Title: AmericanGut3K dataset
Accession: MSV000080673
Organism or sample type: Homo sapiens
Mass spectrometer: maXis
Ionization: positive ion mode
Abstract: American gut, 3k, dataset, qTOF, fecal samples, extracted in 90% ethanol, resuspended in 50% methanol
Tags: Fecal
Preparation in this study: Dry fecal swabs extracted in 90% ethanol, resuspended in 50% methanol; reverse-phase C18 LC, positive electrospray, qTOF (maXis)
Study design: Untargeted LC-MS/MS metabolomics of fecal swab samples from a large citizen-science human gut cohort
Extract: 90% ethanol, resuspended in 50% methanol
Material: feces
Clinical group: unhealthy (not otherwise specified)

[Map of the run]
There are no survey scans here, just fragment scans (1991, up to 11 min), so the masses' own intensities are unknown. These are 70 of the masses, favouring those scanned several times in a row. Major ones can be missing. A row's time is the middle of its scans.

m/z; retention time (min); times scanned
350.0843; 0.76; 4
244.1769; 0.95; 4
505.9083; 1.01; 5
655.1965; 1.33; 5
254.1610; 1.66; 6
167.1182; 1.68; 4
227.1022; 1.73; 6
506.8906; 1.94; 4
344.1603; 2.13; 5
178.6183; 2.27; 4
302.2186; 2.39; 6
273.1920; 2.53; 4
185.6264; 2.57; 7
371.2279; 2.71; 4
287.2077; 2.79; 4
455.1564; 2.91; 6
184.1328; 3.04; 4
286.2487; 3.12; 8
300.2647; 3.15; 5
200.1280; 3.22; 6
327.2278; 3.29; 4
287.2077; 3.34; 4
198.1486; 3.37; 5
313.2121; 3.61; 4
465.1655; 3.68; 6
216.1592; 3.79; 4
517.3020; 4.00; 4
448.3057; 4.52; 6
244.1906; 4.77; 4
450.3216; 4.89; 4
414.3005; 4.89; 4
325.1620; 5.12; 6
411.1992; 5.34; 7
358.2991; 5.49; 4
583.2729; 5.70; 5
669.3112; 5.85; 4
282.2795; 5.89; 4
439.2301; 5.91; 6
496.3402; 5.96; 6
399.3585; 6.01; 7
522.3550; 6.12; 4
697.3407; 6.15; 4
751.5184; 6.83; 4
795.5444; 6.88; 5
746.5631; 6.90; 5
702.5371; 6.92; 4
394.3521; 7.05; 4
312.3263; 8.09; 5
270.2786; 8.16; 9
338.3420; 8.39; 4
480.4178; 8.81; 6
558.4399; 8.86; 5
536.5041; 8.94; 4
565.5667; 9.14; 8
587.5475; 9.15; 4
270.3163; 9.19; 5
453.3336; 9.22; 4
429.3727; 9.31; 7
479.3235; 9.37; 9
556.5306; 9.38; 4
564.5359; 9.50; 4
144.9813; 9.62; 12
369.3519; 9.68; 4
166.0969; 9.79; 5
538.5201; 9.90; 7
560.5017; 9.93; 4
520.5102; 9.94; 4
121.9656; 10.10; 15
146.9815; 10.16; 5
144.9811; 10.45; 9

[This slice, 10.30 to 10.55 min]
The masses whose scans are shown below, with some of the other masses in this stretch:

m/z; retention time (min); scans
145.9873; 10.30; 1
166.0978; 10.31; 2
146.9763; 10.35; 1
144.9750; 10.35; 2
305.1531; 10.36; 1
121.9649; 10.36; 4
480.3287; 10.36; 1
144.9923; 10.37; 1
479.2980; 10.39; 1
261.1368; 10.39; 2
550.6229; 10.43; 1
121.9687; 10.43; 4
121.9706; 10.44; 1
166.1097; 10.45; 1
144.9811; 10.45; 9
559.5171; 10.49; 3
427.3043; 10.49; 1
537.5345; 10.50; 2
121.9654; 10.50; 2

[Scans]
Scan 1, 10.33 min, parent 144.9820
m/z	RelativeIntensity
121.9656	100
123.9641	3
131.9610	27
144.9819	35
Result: Reads as inorganic or metal-containing ion. Confidence 0.80.

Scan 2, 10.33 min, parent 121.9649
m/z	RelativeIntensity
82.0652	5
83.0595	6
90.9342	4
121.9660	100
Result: Reads as inorganic or metal-containing ion. A better scan would help confirm this. Confidence 0.66.

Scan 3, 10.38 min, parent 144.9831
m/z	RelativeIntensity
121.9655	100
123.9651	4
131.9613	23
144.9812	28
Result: Reads as inorganic or metal-containing ion. Confidence 0.80.

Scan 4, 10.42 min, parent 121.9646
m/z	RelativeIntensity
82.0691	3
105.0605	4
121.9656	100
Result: Reads as inorganic or metal-containing ion. A better scan would help confirm this. Confidence 0.78.

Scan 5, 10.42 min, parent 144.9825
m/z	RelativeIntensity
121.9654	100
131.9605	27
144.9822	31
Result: Reads as inorganic or metal-containing ion. Confidence 0.80.

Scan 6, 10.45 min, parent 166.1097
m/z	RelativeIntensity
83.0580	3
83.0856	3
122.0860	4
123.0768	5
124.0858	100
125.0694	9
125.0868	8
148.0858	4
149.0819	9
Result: Likely formula C7H11N5 ([M+H]+, ion C7H12N5+). Confidence 0.95.
Assigned peaks:
  149.0819 C7H9N4+ (NH3 lost)
  124.0858 C6H10N3+ (CH2N2 lost)
Candidates for C7H11N5 [M+H]+, with the chance of each:
  2-(4,6-dimethylpyrimidin-2-yl)guanidine, Cc1cc(C)nc(N=C(N)N)n1 21%
  2-(2,6-dimethylpyrimidin-4-yl)guanidine, Cc1cc(N=C(N)N)nc(C)n1 8%
  none of these 71%

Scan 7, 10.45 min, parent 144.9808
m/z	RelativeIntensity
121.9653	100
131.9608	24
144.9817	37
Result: Reads as inorganic or metal-containing ion. Confidence 0.80.

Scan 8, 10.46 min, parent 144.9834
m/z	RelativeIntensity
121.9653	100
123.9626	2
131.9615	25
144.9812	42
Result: Best ion formula, uncertain: C5H2N2NaS+. A better scan would help confirm this. Some main peaks are unassigned, so the spectrum may be mixed.

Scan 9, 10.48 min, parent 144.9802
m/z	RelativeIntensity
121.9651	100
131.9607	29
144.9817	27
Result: Reads as inorganic or metal-containing ion. A better scan would help confirm this. Confidence 0.75.

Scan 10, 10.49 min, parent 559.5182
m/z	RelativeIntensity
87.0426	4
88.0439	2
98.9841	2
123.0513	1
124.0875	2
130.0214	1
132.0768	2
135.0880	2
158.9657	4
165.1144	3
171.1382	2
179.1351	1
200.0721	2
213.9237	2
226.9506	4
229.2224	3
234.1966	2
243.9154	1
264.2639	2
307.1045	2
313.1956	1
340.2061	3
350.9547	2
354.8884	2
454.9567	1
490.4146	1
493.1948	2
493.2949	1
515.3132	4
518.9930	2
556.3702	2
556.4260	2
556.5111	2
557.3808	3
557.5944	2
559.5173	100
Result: Best ion formula, uncertain: C34H68N2NaO2+. Another ion of the same compound would help confirm this.

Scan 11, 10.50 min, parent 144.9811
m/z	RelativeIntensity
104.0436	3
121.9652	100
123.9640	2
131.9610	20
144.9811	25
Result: Reads as inorganic or metal-containing ion. Confidence 0.80.

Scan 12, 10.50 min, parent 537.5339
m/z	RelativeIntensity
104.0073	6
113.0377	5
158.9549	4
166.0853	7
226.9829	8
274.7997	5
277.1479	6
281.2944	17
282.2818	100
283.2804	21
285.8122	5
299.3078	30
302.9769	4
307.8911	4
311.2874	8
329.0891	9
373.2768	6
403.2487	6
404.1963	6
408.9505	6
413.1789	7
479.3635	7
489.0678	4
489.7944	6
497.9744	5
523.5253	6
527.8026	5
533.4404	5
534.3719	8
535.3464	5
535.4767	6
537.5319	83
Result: Best ion formula, uncertain: C34H69N2O2+. A better scan would help confirm this.

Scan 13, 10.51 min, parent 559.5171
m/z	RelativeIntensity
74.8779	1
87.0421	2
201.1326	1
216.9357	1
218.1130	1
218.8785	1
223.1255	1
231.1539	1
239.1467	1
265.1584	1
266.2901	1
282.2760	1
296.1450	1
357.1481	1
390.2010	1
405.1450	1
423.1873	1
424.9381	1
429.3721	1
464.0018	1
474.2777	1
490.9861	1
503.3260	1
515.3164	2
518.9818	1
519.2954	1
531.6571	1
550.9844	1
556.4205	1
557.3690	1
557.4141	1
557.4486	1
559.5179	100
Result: Best ion formula, uncertain: C34H68N2NaO2+. Another ion of the same compound would help confirm this.

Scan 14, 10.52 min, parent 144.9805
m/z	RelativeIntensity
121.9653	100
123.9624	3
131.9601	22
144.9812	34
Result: Reads as inorganic or metal-containing ion. Confidence 0.80.

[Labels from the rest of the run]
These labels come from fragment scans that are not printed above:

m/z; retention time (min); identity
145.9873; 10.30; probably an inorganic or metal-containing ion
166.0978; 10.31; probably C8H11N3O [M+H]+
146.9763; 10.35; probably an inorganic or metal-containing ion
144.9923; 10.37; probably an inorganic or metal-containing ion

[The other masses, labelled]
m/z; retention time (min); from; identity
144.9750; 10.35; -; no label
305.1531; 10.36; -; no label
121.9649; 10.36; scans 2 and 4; probably an inorganic or metal-containing ion
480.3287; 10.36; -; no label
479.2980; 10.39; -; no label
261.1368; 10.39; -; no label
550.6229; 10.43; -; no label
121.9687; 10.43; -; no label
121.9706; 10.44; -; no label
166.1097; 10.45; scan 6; probably C7H11N5 [M+H]+
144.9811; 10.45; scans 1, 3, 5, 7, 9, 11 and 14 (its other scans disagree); probably an inorganic or metal-containing ion
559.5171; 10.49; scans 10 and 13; tentatively C34H68N2NaO2+
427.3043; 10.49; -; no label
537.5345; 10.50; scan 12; tentatively C34H69N2O2+
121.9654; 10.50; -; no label